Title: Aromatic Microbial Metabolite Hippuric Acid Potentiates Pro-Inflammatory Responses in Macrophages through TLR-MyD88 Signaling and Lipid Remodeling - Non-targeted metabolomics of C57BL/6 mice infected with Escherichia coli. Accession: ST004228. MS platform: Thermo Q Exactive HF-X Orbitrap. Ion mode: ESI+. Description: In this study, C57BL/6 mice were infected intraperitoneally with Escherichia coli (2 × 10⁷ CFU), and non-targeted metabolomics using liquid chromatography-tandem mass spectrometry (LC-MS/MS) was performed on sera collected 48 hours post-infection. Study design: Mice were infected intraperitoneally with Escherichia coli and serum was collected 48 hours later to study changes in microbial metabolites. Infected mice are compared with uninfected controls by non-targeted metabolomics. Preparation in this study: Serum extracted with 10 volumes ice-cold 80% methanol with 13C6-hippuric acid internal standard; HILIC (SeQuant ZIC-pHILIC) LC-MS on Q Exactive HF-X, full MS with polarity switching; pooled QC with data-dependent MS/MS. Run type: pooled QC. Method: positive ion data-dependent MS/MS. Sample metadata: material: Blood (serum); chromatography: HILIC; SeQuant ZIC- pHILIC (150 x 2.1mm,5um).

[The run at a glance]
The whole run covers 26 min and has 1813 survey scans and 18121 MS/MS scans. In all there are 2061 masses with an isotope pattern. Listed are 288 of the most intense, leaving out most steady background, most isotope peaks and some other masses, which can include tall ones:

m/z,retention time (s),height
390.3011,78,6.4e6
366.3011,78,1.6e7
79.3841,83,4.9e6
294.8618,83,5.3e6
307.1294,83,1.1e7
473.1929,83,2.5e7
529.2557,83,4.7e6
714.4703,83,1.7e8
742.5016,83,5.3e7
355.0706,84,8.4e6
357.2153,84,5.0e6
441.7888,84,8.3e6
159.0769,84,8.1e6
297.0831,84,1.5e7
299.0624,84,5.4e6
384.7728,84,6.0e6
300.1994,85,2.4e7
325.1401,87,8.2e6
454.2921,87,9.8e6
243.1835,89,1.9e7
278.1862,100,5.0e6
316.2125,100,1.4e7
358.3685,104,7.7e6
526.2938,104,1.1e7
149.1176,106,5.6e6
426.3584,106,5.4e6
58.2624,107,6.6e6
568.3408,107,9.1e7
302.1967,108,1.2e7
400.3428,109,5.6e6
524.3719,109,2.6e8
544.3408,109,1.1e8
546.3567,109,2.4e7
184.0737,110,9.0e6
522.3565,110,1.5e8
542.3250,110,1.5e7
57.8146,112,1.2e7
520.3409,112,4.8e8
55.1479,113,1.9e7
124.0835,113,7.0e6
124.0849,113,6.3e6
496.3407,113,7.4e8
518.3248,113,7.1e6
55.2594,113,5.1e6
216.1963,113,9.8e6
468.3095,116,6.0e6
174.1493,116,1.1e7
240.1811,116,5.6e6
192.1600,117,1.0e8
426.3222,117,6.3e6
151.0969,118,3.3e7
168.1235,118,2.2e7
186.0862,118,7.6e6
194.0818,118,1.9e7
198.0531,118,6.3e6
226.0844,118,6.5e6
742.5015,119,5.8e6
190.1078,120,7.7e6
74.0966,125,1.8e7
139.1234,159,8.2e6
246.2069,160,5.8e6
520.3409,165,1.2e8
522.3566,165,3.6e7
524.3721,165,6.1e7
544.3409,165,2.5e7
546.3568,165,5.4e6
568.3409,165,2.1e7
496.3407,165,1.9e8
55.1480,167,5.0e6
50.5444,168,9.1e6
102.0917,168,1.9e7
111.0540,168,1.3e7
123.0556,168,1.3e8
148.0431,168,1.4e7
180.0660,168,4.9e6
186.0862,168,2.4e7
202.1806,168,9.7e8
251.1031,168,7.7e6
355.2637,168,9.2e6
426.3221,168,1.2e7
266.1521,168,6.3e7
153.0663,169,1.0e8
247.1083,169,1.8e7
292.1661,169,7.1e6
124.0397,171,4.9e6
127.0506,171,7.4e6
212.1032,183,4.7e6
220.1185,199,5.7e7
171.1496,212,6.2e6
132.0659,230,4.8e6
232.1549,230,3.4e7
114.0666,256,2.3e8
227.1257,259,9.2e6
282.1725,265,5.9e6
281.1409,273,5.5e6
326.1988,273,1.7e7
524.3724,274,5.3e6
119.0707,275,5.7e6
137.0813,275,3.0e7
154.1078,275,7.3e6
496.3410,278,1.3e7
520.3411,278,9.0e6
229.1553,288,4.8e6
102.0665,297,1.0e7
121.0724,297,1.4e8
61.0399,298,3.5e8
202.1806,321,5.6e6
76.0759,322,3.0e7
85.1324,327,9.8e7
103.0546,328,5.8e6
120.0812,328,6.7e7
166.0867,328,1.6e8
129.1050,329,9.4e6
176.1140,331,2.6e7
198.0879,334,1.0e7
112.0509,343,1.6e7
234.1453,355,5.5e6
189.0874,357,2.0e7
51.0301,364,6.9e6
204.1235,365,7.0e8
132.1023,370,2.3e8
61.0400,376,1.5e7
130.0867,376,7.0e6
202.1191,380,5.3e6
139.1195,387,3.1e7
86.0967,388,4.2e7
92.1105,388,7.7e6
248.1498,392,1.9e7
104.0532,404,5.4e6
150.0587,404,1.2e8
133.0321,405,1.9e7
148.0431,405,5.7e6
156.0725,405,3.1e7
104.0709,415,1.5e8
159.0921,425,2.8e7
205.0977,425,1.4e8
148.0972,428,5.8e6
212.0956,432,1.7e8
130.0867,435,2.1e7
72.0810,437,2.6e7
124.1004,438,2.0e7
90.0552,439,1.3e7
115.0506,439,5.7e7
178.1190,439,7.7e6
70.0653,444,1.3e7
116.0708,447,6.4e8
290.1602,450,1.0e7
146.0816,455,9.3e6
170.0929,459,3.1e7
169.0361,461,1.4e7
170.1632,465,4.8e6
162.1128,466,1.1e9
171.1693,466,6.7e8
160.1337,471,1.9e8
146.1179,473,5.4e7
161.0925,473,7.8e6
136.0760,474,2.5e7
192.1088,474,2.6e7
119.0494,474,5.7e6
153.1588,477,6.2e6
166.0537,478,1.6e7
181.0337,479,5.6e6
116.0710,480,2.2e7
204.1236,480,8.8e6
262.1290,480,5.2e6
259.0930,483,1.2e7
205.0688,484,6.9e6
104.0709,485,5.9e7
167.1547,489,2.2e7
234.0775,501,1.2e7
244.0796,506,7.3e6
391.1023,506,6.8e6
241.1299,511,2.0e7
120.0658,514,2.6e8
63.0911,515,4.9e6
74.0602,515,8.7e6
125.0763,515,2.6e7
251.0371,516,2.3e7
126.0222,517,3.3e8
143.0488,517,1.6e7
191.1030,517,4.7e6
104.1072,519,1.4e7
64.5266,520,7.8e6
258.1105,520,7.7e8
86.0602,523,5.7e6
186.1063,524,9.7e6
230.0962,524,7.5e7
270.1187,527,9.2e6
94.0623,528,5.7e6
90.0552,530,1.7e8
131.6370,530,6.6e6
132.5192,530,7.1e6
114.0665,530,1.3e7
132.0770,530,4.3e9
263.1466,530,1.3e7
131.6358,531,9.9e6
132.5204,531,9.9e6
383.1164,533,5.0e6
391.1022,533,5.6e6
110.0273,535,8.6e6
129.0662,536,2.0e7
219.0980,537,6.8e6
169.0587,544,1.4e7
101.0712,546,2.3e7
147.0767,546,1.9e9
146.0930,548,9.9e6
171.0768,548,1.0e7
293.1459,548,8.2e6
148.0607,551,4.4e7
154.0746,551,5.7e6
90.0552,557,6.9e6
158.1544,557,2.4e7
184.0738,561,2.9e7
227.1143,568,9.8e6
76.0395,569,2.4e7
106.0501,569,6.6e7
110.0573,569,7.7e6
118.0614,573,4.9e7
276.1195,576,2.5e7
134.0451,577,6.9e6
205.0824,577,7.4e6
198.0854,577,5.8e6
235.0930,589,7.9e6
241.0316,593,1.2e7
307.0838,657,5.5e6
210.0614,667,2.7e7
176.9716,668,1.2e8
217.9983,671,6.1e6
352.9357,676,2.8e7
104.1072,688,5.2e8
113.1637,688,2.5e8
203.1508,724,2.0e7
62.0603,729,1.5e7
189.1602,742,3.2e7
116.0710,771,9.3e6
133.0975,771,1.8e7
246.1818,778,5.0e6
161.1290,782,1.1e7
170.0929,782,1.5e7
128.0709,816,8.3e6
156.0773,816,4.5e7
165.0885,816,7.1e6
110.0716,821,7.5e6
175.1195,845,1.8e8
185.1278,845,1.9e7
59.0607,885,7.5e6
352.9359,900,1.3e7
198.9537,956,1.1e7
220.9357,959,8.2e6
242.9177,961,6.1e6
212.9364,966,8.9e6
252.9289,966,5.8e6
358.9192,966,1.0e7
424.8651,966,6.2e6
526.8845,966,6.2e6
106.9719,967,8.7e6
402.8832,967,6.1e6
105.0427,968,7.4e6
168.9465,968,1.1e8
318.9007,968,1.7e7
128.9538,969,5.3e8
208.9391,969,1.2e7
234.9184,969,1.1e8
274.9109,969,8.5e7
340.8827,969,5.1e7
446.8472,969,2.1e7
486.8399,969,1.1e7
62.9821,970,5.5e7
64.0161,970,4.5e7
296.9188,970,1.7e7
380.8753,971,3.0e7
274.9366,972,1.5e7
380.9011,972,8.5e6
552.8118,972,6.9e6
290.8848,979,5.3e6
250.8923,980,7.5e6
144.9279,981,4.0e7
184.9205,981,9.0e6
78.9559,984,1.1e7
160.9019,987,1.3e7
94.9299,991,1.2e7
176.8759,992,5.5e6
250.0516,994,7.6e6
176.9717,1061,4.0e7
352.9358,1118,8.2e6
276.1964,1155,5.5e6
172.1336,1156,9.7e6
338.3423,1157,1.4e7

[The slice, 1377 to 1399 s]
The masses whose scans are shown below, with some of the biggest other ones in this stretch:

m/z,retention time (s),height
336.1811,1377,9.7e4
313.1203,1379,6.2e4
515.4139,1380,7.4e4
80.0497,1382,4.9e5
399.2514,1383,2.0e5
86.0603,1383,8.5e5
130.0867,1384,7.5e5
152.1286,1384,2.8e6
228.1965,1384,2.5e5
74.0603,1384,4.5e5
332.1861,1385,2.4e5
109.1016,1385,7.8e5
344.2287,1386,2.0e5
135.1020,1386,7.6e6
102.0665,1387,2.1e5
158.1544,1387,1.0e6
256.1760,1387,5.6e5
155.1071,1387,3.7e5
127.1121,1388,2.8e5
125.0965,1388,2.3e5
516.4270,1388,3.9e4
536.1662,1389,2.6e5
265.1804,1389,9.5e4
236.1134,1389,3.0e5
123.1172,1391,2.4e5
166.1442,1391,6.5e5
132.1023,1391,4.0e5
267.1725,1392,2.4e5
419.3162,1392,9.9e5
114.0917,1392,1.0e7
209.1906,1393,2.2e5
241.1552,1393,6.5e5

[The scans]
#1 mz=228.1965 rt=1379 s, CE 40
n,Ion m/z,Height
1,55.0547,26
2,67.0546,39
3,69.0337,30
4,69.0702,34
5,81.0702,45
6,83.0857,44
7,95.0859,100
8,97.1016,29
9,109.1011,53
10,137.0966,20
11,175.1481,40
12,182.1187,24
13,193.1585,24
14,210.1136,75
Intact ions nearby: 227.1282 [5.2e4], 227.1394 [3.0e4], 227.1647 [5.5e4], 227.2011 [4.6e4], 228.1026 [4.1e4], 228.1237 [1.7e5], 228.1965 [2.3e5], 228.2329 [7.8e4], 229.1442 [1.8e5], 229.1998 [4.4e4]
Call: C13H26NO2+; most likely C13H25NO2 as [M+H]+. No structure assigned. The spectrum may be mixed.
Peaks:
  m/z 55.0547 C4H7+ (C9H19NO2 lost)
  m/z 67.0546 C5H7+ (C8H19NO2 lost)
  m/z 69.0337 C4H5O+ (C9H21NO lost)
  m/z 69.0702 C5H9+ (C8H17NO2 lost)
  m/z 81.0702 C6H9+ (C7H17NO2 lost)
  m/z 83.0857 C6H11+ (C7H15NO2 lost)
  m/z 95.0859 C7H11+ (C6H15NO2 lost)
  m/z 97.1016 C7H13+ (C6H13NO2 lost)
  m/z 109.1011 C8H13+ (C5H13NO2 lost)
  m/z 175.1481 C13H19+ (2 H2O + NH3 lost)
  m/z 193.1585 C13H21O+ (H2O + NH3 lost)

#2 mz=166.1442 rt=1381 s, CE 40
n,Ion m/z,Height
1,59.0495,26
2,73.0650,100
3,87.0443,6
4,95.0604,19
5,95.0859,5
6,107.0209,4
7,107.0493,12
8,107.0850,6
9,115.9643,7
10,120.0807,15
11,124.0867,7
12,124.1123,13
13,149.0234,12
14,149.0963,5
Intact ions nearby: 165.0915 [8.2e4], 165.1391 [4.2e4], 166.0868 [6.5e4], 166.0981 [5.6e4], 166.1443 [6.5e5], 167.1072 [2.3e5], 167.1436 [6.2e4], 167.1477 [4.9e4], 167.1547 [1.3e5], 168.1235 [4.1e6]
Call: C7H20NO3+; most likely C7H16O3 as [M+NH4]+. No structure assigned. Class: Organooxygen compounds.
Chance of each structure for C7H16O3 [M+NH4]+:
  1-(1-methoxypropan-2-yloxy)propan-2-ol, COCC(C)OCC(C)O: 0.14
  1-(2-methoxypropoxy)propan-2-ol, COC(C)COCC(C)O: 0.04
  2-(1-methoxypropan-2-yloxy)propan-1-ol, COCC(C)OC(C)CO: 0.04
  1-ethoxy-2-(2-methoxyethoxy)ethane, CCOCCOCCOC: 0.03
  not listed: 0.75
Peaks:
  m/z 59.0495 C3H7O+
  m/z 73.0650 C4H9O+
  m/z 87.0443 C4H7O2+
  m/z 95.0859 C7H11+

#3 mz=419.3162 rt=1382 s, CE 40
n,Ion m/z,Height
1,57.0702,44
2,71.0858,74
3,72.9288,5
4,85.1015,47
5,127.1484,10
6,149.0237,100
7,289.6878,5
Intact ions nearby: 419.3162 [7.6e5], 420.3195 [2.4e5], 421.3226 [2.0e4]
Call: Composition C26H43O4+; not identified further.
Peaks:
  m/z 57.0702 C4H9+
  m/z 71.0858 C5H11+
  m/z 85.1015 C6H13+
  m/z 127.1484 C9H19+
  m/z 149.0237 C8H5O3+

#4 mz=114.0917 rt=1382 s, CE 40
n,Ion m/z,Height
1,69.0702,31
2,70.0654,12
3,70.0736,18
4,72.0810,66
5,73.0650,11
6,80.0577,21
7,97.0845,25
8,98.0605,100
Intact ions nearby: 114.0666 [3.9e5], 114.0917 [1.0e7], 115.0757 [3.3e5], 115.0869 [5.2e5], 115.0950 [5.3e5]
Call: C6H12NO+; most likely C6H11NO as [M+H]+. No structure assigned.
Chance of each structure:
  Caprolactam, OC1=NCCCCC1 as [M+H]+: 0.28
  beta-Homovaline, CC(C)C(N)CC(=O)O as [M+H-H2O]+: 0.07
  not listed: 0.65
Peaks:
  m/z 69.0702 C5H9+ (CH3NO lost)
  m/z 70.0654 C4H8N+ (C2H4O lost)
  m/z 72.0810 C4H10N+ (C2H2O lost)
  m/z 73.0650 C4H9O+ (C2H3N lost)
  m/z 98.0605 C5H8NO+ (CH4 lost)

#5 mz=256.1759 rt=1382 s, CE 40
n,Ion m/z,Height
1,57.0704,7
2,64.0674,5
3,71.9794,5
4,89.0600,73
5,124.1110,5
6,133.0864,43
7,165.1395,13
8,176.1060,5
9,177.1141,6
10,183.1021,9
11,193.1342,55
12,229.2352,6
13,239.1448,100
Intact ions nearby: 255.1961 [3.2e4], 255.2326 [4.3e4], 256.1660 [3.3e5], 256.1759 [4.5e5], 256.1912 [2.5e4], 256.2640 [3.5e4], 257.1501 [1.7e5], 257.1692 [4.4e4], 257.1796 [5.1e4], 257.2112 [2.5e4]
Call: Best ion formula, uncertain: C10H26NO6+. The call may need more than this one scan. Much of the strong signal is not assigned to this ion.

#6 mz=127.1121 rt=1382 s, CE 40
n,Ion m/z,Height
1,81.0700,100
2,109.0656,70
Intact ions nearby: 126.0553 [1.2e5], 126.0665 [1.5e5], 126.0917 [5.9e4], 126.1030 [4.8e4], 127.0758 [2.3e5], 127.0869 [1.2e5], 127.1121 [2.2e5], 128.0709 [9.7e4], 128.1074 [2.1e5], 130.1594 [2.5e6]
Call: Composition C8H15O+; not identified further.
Peaks:
  m/z 81.0700 C6H9+ (C2H6O lost)

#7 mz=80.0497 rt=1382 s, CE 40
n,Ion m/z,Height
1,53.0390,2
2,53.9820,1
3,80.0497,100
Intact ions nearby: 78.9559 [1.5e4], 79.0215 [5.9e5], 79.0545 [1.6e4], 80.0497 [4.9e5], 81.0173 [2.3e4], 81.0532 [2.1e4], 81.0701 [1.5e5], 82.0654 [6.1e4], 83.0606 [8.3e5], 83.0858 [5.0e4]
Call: Composition C5H6N+; not identified further.
Peaks:
  m/z 53.0390 C4H5+ (HCN lost)
  m/z 80.0497 precursor

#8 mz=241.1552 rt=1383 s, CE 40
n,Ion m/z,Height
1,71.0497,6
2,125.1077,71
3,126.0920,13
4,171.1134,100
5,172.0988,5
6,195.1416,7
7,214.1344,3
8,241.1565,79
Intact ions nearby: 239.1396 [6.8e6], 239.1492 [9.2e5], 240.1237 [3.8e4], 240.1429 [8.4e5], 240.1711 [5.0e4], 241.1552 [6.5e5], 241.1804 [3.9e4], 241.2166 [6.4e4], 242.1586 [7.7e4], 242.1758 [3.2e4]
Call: Composition C12H21N2O3+; not identified further. Class: Carboxylic acids and derivatives.
Peaks:
  m/z 71.0497 C4H7O+ (C8H14N2O2 lost)
  m/z 125.1077 C7H13N2+ (C5H8O3 lost)
  m/z 126.0920 C7H12NO+ (C5H9NO2 lost)
  m/z 171.1134 C8H15N2O2+ (C4H6O lost)
  m/z 241.1565 precursor

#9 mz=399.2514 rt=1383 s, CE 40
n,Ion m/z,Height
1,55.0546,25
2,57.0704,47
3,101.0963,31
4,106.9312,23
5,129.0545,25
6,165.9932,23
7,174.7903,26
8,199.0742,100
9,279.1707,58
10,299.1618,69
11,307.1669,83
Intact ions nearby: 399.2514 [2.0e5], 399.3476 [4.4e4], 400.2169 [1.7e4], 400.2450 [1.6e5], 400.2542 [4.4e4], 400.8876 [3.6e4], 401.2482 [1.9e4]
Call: [M+H]+ of C18H39O7P; best candidate, uncertain: Tri(butoxyethyl)phosphate, CCCCOCCOP(=O)(OCCOCCCC)OCCOCCCC. Class: Organic phosphoric acids and derivatives.
Chance of each structure for C18H39O7P [M+H]+:
  Tri(butoxyethyl)phosphate, CCCCOCCOP(=O)(OCCOCCCC)OCCOCCCC: 0.65
  tris[1-(2-methylpropoxy)ethyl] phosphate, CC(C)COC(C)OP(=O)(OC(C)OCC(C)C)OC(C)OCC(C)C: 0.05
  not listed: 0.30
Peaks:
  m/z 55.0546 C4H7+
  m/z 57.0704 C4H9+
  m/z 101.0963 C6H13O+
  m/z 129.0545 C6H9O3+
  m/z 199.0742 C6H16O5P+
  m/z 299.1618 C12H28O6P+ (C6H12O lost)

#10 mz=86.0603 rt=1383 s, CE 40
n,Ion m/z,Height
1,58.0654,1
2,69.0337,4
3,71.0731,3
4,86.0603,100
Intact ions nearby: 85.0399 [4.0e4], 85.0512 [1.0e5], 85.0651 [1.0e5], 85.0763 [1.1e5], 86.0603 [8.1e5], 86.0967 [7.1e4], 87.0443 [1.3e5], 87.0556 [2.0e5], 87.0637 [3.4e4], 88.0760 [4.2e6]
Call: Composition C4H8NO+; not identified further. Possibly formed in the source.
Peaks:
  m/z 58.0654 C3H8N+ (CO lost)
  m/z 69.0337 C4H5O+ (NH3 lost)
  m/z 86.0603 precursor

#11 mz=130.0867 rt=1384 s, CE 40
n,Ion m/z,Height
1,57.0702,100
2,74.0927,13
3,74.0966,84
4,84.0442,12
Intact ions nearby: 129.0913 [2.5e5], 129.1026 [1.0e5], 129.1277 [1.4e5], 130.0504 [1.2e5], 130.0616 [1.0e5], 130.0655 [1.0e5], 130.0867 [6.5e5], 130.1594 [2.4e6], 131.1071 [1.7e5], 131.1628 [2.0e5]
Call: Composition C6H12NO2+; not identified further.
Peaks:
  m/z 57.0702 C4H9+ (C2H3NO2 lost)
  m/z 74.0966 C4H12N+ (C2O2 lost)
  m/z 84.0442 C4H6NO+ (C2H6O lost)

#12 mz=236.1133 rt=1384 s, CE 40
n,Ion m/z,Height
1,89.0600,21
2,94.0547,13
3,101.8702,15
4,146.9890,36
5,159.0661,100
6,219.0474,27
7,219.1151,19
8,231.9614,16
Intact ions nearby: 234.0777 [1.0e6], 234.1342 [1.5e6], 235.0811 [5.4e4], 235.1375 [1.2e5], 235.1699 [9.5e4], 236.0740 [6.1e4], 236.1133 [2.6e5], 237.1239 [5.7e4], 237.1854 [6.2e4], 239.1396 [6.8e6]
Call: [M+NH4]+ of C9H14O6; best candidate, uncertain: triacetin, CC(=O)OCC(COC(C)=O)OC(C)=O.

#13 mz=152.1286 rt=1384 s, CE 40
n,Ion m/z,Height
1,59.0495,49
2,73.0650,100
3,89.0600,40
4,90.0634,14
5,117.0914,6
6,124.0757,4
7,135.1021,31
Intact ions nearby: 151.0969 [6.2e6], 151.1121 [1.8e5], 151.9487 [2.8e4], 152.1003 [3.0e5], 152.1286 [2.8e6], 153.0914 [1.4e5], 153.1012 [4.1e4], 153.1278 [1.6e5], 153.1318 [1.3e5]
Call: C6H18NO3+; most likely C6H14O3 as [M+NH4]+. No structure assigned. Class: Organooxygen compounds.
Chance of each structure for C6H14O3 [M+NH4]+:
  2-(2-Ethoxyethoxy)ethanol, CCOCCOCCO: 0.60
  not listed: 0.40
Peaks:
  m/z 59.0495 C3H7O+
  m/z 73.0650 C4H9O+
  m/z 89.0600 C4H9O2+
  m/z 117.0914 C6H13O2+ (H2O + NH3 lost)
  m/z 135.1021 C6H15O3+ (NH3 lost)

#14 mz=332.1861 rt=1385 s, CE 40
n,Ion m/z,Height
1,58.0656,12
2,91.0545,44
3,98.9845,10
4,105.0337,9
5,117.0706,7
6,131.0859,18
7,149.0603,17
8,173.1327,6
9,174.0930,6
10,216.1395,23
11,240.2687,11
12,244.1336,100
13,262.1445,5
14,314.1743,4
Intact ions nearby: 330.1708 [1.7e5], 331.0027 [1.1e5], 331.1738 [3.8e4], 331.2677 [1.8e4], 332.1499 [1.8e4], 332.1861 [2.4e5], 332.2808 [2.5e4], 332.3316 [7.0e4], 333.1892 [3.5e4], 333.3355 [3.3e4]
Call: Composition C19H26NO4+; not identified further.
Peaks:
  m/z 58.0656 C3H8N+
  m/z 91.0545 C7H7+
  m/z 105.0337 C7H5O+
  m/z 117.0706 C9H9+
  m/z 131.0859 C10H11+
  m/z 149.0603 C9H9O2+ (C10H17NO2 lost)
  m/z 173.1327 C13H17+ (C6H9NO4 lost)
  m/z 216.1395 C14H18NO+ (C5H8O3 lost)
  m/z 244.1336 C15H18NO2+ (C4H8O2 lost)
  m/z 262.1445 C15H20NO3+ (C4H6O lost)

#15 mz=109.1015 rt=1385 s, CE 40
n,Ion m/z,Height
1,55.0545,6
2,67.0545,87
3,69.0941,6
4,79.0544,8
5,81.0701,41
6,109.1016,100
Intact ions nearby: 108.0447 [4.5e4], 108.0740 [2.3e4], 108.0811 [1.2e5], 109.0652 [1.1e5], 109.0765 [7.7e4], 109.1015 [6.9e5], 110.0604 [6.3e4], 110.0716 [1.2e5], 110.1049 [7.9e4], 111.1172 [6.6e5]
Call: Composition C8H13+; not identified further.
Peaks:
  m/z 55.0545 C4H7+ (C4H6 lost)
  m/z 67.0545 C5H7+ (C3H6 lost)
  m/z 79.0544 C6H7+ (C2H6 lost)
  m/z 81.0701 C6H9+ (C2H4 lost)
  m/z 109.1016 precursor

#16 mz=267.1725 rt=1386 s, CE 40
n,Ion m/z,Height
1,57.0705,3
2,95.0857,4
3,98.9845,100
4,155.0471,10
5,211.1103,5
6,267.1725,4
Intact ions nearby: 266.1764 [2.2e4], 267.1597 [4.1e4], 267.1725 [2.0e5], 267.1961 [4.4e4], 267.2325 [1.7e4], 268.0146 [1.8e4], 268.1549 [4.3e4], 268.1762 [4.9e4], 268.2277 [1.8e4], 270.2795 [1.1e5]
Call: Best structure, with high confidence: Tributyl phosphate, CCCCOP(=O)(OCCCC)OCCCC (C12H27O4P, [M+H]+). Class: Organic phosphoric acids and derivatives.
Chance of each structure for C12H27O4P [M+H]+:
  Tributyl phosphate, CCCCOP(=O)(OCCCC)OCCCC: 0.91
  not listed: 0.09
Peaks:
  m/z 98.9845 H4O4P+ (C12H24 lost)
  m/z 155.0471 C4H12O4P+ (C8H16 lost)
  m/z 211.1103 C8H20O4P+ (piece *OP(=O)(OCCCC)OCCCC)
  m/z 267.1725 precursor

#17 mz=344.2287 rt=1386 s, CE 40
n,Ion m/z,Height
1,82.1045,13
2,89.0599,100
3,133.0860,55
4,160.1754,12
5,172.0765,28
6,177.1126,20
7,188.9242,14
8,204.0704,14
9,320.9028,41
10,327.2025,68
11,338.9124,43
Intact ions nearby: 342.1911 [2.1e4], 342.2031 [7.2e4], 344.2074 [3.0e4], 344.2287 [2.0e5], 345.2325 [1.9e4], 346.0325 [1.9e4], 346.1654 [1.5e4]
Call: [M+NH4]+ of C14H30O8; probably heptaethylene glycol, OCCOCCOCCOCCOCCOCCOCCO or a near isomer. Class: Organooxygen compounds.
Chance of each structure for C14H30O8 [M+NH4]+:
  heptaethylene glycol, OCCOCCOCCOCCOCCOCCOCCO: 0.48
  not listed: 0.52
Peaks:
  m/z 89.0599 C4H9O2+
  m/z 133.0860 C6H13O3+
  m/z 177.1126 C8H17O4+
  m/z 327.2025 C14H31O8+ (NH3 lost)

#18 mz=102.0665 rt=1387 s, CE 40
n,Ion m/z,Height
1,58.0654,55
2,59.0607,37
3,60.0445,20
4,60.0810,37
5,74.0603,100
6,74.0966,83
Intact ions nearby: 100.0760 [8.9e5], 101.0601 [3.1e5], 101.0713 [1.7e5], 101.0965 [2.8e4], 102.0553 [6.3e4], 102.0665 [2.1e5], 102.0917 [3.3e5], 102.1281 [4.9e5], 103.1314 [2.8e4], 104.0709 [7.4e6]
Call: C3H8N3O+; most likely C3H7N3O as [M+H]+. No structure assigned. The spectrum may be mixed.

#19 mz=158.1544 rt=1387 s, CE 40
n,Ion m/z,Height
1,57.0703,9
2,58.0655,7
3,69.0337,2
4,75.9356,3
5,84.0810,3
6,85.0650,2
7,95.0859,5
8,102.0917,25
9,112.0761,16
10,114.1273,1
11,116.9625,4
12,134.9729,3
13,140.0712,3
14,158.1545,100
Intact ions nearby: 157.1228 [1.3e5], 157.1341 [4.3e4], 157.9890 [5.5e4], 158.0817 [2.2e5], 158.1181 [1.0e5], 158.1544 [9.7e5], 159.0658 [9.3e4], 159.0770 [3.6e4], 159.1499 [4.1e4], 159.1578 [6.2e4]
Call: Composition C9H20NO+; not identified further.
Peaks:
  m/z 57.0703 C4H9+ (C5H11NO lost)
  m/z 58.0655 C3H8N+ (C6H12O lost)
  m/z 69.0337 C4H5O+
  m/z 84.0810 C5H10N+ (C4H10O lost)
  m/z 85.0650 C5H9O+ (C4H11N lost)
  m/z 95.0859 C7H11+
  m/z 102.0917 C5H12NO+ (C4H8 lost)
  m/z 114.1273 C7H16N+ (C2H4O lost)
  m/z 158.1545 precursor

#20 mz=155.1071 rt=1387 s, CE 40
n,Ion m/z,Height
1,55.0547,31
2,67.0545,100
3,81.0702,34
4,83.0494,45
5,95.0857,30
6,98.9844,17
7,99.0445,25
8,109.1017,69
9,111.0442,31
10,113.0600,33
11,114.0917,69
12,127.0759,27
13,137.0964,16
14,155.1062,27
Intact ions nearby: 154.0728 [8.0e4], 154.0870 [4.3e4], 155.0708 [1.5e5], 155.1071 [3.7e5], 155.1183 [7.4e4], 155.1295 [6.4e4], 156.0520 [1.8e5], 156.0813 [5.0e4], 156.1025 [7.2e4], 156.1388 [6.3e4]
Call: Composition C9H15O2+; not identified further.
Peaks:
  m/z 55.0547 C4H7+ (C5H8O2 lost)
  m/z 67.0545 C5H7+ (C4H8O2 lost)
  m/z 81.0702 C6H9+ (C3H6O2 lost)
  m/z 83.0494 C5H7O+ (C4H8O lost)
  m/z 95.0857 C7H11+ (C2H4O2 lost)
  m/z 99.0445 C5H7O2+ (C4H8 lost)
  m/z 109.1017 C8H13+ (CH2O2 lost)
  m/z 111.0442 C6H7O2+ (C3H8 lost)
  m/z 113.0600 C6H9O2+ (C3H6 lost)
  m/z 127.0759 C7H11O2+ (C2H4 lost)
  m/z 137.0964 C9H13O+ (H2O lost)
  m/z 155.1062 precursor

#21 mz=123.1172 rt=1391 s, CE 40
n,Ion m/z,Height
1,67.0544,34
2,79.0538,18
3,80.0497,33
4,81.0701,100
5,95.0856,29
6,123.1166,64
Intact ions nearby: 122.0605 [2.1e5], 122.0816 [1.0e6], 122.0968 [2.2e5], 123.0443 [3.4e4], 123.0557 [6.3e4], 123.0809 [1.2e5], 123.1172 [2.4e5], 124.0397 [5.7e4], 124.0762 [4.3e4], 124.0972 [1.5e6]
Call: Composition C9H15+; not identified further.
Peaks:
  m/z 67.0544 C5H7+ (C4H8 lost)
  m/z 79.0538 C6H7+ (C3H8 lost)
  m/z 81.0701 C6H9+ (C3H6 lost)
  m/z 95.0856 C7H11+ (C2H4 lost)
  m/z 123.1166 precursor

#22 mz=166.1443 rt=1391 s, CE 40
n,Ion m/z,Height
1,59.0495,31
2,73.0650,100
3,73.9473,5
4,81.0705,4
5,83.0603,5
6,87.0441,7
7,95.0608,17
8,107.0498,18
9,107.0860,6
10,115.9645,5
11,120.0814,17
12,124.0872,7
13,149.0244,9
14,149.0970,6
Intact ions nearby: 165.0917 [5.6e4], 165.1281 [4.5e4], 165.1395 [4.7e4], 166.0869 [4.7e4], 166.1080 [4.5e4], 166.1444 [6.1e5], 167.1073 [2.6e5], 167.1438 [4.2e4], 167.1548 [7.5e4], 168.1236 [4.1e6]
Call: C7H20NO3+; most likely C7H16O3 as [M+NH4]+. No structure assigned. Class: Organooxygen compounds.
Chance of each structure for C7H16O3 [M+NH4]+:
  1-(1-methoxypropan-2-yloxy)propan-2-ol, COCC(C)OCC(C)O: 0.13
  1-(2-methoxypropoxy)propan-2-ol, COC(C)COCC(C)O: 0.04
  2-(1-methoxypropan-2-yloxy)propan-1-ol, COCC(C)OC(C)CO: 0.04
  1-ethoxy-2-(2-methoxyethoxy)ethane, CCOCCOCCOC: 0.03
  not listed: 0.76
Peaks:
  m/z 59.0495 C3H7O+
  m/z 73.0650 C4H9O+
  m/z 81.0705 C6H9+
  m/z 87.0441 C4H7O2+

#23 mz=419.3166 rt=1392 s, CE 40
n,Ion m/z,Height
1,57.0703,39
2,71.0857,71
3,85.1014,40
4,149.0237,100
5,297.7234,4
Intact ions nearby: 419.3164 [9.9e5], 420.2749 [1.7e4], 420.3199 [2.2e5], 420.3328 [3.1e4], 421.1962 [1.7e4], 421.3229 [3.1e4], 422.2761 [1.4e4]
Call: Composition C26H43O4+; not identified further. Class: Benzene and substituted derivatives.
Peaks:
  m/z 57.0703 C4H9+
  m/z 71.0857 C5H11+
  m/z 85.1014 C6H13+
  m/z 149.0237 C8H5O3+

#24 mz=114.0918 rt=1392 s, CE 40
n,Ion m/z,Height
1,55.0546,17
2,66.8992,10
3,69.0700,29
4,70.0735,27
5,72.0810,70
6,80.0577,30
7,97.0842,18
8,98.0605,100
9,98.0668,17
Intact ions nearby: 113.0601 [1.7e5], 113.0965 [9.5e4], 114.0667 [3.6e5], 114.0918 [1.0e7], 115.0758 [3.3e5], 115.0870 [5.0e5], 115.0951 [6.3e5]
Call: C6H12NO+; most likely C6H11NO as [M+H]+. No structure assigned.
Chance of each structure:
  Caprolactam, OC1=NCCCCC1 as [M+H]+: 0.29
  beta-Homovaline, CC(C)C(N)CC(=O)O as [M+H-H2O]+: 0.07
  not listed: 0.64
Peaks:
  m/z 55.0546 C4H7+ (C2H5NO lost)
  m/z 69.0700 C5H9+ (CH3NO lost)
  m/z 72.0810 C4H10N+ (C2H2O lost)
  m/z 98.0605 C5H8NO+ (CH4 lost)

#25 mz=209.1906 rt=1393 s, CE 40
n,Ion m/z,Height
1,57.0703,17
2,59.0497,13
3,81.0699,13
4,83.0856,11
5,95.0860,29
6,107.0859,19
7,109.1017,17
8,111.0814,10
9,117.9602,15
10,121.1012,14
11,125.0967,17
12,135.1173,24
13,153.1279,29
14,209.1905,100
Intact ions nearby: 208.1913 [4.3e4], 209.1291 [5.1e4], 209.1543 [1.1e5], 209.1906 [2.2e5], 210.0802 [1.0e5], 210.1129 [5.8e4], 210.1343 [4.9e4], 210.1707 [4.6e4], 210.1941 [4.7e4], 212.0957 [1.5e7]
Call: Composition C14H25O+; not identified further.
Peaks:
  m/z 57.0703 C4H9+ (C10H16O lost)
  m/z 59.0497 C3H7O+ (C11H18 lost)
  m/z 81.0699 C6H9+ (C8H16O lost)
  m/z 83.0856 C6H11+ (C8H14O lost)
  m/z 95.0860 C7H11+ (C7H14O lost)
  m/z 107.0859 C8H11+ (C6H14O lost)
  m/z 109.1017 C8H13+ (C6H12O lost)
  m/z 111.0814 C7H11O+ (C7H14 lost)
  m/z 121.1012 C9H13+ (C5H12O lost)
  m/z 125.0967 C8H13O+ (C6H12 lost)
  m/z 135.1173 C10H15+ (C4H10O lost)
  m/z 153.1279 C10H17O+ (C4H8 lost)
  m/z 209.1905 precursor

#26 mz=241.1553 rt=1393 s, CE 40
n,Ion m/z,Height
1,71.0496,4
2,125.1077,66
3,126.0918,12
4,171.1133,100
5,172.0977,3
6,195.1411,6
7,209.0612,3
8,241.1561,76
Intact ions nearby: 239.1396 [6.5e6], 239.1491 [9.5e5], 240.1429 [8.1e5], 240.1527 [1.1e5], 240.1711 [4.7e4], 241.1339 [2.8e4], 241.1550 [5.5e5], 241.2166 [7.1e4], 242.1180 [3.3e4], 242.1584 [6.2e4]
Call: Composition C12H21N2O3+; not identified further. Class: Carboxylic acids and derivatives.
Peaks:
  m/z 125.1077 C7H13N2+ (C5H8O3 lost)
  m/z 126.0918 C7H12NO+ (C5H9NO2 lost)
  m/z 171.1133 C8H15N2O2+ (C4H6O lost)
  m/z 241.1561 precursor

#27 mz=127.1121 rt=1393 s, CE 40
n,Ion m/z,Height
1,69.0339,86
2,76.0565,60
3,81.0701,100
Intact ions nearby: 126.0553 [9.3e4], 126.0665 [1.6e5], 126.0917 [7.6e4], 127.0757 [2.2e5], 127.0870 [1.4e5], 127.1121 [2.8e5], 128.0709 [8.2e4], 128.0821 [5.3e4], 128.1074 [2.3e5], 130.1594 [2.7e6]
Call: Composition C8H15O+; not identified further.
Peaks:
  m/z 69.0339 C4H5O+ (C4H10 lost)
  m/z 81.0701 C6H9+ (C2H6O lost)

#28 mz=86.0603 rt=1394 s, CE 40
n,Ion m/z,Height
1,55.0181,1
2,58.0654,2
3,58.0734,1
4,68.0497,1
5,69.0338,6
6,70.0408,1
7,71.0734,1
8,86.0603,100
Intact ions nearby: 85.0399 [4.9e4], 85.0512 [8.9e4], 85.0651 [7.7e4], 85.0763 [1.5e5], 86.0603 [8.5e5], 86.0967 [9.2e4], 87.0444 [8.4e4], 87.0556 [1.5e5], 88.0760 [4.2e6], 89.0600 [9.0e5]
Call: Composition C4H8NO+; not identified further. Possibly formed in the source.
Peaks:
  m/z 55.0181 C3H3O+ (CH5N lost)
  m/z 58.0654 C3H8N+ (CO lost)
  m/z 68.0497 C4H6N+ (H2O lost)
  m/z 69.0338 C4H5O+ (NH3 lost)
  m/z 86.0603 precursor

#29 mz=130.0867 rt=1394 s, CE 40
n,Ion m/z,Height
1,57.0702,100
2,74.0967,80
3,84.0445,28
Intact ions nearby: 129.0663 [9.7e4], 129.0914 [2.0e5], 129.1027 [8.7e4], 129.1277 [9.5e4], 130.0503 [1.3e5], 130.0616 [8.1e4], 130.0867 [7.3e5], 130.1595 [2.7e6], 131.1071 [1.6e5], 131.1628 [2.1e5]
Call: C6H12NO2+; most likely C6H11NO2 as [M+H]+. No structure assigned.
Chance of each structure for C6H11NO2 [M+H]+:
  Pipecolic acid, O=C(O)C1CCCCN1: 0.38
  N-(2-methylpropyl)-2-oxoacetamide, CC(C)CNC(=O)C=O: 0.04
  not listed: 0.58
Peaks:
  m/z 57.0702 C4H9+ (C2H3NO2 lost)
  m/z 74.0967 C4H12N+ (C2O2 lost)
  m/z 84.0445 C4H6NO+ (C2H6O lost)

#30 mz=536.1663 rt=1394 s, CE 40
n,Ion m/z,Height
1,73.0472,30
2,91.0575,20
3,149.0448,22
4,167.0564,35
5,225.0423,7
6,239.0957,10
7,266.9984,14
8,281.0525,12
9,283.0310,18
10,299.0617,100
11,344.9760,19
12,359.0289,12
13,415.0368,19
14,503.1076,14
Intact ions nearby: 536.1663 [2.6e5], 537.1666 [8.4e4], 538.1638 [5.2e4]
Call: By mass alone: 167.0564 C6H7N4O2+, 149.0448 C5H9O5+.

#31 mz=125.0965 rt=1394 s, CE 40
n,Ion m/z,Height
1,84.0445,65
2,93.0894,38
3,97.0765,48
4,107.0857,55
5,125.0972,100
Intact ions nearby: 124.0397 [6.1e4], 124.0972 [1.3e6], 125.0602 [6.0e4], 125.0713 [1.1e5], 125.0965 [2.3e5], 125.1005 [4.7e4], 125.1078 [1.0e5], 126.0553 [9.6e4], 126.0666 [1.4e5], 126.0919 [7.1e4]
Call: Best ion formula, uncertain: C8H13O+. The spectrum may be mixed.

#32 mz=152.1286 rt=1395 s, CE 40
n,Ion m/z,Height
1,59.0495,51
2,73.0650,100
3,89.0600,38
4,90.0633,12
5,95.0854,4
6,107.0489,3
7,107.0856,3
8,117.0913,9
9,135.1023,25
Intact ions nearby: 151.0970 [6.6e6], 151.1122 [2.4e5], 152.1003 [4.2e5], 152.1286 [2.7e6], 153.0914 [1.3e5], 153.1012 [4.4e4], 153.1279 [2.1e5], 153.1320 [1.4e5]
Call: C6H18NO3+; most likely C6H14O3 as [M+NH4]+. No structure assigned.
Chance of each structure for C6H14O3 [M+NH4]+:
  2-(2-Ethoxyethoxy)ethanol, CCOCCOCCO: 0.59
  not listed: 0.41
Peaks:
  m/z 59.0495 C3H7O+
  m/z 73.0650 C4H9O+
  m/z 89.0600 C4H9O2+
  m/z 117.0913 C6H13O2+ (H2O + NH3 lost)
  m/z 135.1023 C6H15O3+ (NH3 lost)

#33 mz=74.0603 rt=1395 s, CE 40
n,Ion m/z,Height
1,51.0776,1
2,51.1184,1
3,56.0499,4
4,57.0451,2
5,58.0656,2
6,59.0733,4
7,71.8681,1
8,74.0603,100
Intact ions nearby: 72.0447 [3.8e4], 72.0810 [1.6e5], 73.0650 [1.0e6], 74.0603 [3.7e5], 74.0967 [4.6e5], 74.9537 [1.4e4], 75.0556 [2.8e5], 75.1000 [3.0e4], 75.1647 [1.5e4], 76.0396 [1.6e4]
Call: C3H8NO+; most likely C3H7NO as [M+H]+. No structure assigned. The spectrum may be mixed.

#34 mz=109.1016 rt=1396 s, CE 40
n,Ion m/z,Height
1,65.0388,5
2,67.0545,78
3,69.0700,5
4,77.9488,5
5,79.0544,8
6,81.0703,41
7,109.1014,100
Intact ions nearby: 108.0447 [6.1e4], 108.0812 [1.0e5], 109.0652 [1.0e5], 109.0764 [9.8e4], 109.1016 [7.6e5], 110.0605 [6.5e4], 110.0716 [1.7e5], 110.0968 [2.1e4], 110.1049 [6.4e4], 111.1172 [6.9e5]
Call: Composition C8H13+; not identified further.
Peaks:
  m/z 65.0388 C5H5+ (C3H8 lost)
  m/z 67.0545 C5H7+ (C3H6 lost)
  m/z 69.0700 C5H9+ (C3H4 lost)
  m/z 79.0544 C6H7+ (C2H6 lost)
  m/z 81.0703 C6H9+ (C2H4 lost)
  m/z 109.1014 precursor

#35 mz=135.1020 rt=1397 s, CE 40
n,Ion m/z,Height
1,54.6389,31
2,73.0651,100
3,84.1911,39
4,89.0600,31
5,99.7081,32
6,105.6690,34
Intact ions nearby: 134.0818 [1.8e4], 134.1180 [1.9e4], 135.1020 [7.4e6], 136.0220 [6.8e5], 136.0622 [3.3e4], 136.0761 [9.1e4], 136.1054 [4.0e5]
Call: [M+H]+ of C6H14O3; a weak lead is 2-(2-Ethoxyethoxy)ethanol, CCOCCOCCO or something close to it. Much of the strong signal is not assigned to this ion.

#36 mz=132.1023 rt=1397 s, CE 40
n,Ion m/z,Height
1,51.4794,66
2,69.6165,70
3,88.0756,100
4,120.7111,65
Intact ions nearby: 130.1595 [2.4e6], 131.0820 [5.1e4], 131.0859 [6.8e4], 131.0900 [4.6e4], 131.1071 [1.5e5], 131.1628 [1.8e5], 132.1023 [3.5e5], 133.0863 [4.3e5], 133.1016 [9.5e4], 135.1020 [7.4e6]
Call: Composition C6H14NO2+; not identified further. This scan alone may not settle the call. Much of the strong signal is not assigned to this ion.

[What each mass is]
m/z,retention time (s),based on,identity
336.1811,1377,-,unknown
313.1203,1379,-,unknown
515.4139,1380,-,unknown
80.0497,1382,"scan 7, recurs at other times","C5H6N+ (perhaps background, or a peak's tail)"
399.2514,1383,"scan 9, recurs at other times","tentatively Tri(butoxyethyl)phosphate, C18H39O7P [M+H]+, usually a lab contaminant (perhaps background, or a peak's tail)"
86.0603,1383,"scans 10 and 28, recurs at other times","C4H8NO+ (perhaps background, or a peak's tail)"
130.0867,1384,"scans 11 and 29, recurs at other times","probably C6H11NO2 [M+H]+ (perhaps background, or a peak's tail)"
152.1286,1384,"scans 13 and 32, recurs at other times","probably C6H14O3 [M+NH4]+ (perhaps background, or a peak's tail)"
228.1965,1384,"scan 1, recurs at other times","probably C13H25NO2 [M+H]+ (the spectrum may be mixed) (perhaps background, or a peak's tail)"
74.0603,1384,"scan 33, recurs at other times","probably C3H7NO [M+H]+ (the spectrum may be mixed) (perhaps background, or a peak's tail)"
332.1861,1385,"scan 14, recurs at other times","C19H26NO4+ (perhaps background, or a peak's tail)"
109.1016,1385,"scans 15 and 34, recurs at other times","C8H13+ (perhaps background, or a peak's tail)"
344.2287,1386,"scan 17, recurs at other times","likely heptaethylene glycol or an isomer, C14H30O8 [M+NH4]+, usually a lab contaminant (perhaps background, or a peak's tail)"
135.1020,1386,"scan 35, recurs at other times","tentatively 2-(2-Ethoxyethoxy)ethanol or an isomer, C6H14O3 [M+H]+ (the spectrum may be mixed), usually a lab contaminant (perhaps background, or a peak's tail)"
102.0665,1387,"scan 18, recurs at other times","probably C3H7N3O [M+H]+ (the spectrum may be mixed) (perhaps background, or a peak's tail)"
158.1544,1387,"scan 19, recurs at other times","C9H20NO+ (perhaps background, or a peak's tail)"
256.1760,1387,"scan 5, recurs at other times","tentatively C10H26NO6+ (the spectrum may be mixed) (perhaps background, or a peak's tail)"
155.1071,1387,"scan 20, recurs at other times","C9H15O2+ (perhaps background, or a peak's tail)"
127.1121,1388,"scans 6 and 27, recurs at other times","C8H15O+ (perhaps background, or a peak's tail)"
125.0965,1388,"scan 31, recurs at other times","tentatively C8H13O+ (the spectrum may be mixed) (perhaps background, or a peak's tail)"
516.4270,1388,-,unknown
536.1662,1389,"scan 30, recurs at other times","unknown (perhaps background, or a peak's tail)"
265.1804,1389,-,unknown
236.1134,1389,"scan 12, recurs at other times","tentatively triacetin, C9H14O6 [M+NH4]+ (perhaps background, or a peak's tail)"
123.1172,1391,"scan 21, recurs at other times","C9H15+ (perhaps background, or a peak's tail)"
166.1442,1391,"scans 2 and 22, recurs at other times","probably C7H16O3 [M+NH4]+ (perhaps background, or a peak's tail)"
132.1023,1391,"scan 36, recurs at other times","probably C6H14NO2+ (the spectrum may be mixed) (perhaps background, or a peak's tail)"
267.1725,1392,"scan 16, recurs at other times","Tributyl phosphate, C12H27O4P [M+H]+, usually a lab contaminant (perhaps background, or a peak's tail)"
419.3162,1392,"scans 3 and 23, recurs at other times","C26H43O4+ (perhaps background, or a peak's tail)"
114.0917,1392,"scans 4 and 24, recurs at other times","probably C6H11NO [M+H]+ (perhaps background, or a peak's tail)"
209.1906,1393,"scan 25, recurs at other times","C14H25O+ (perhaps background, or a peak's tail)"
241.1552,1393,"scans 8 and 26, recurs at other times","C12H21N2O3+ (perhaps background, or a peak's tail)"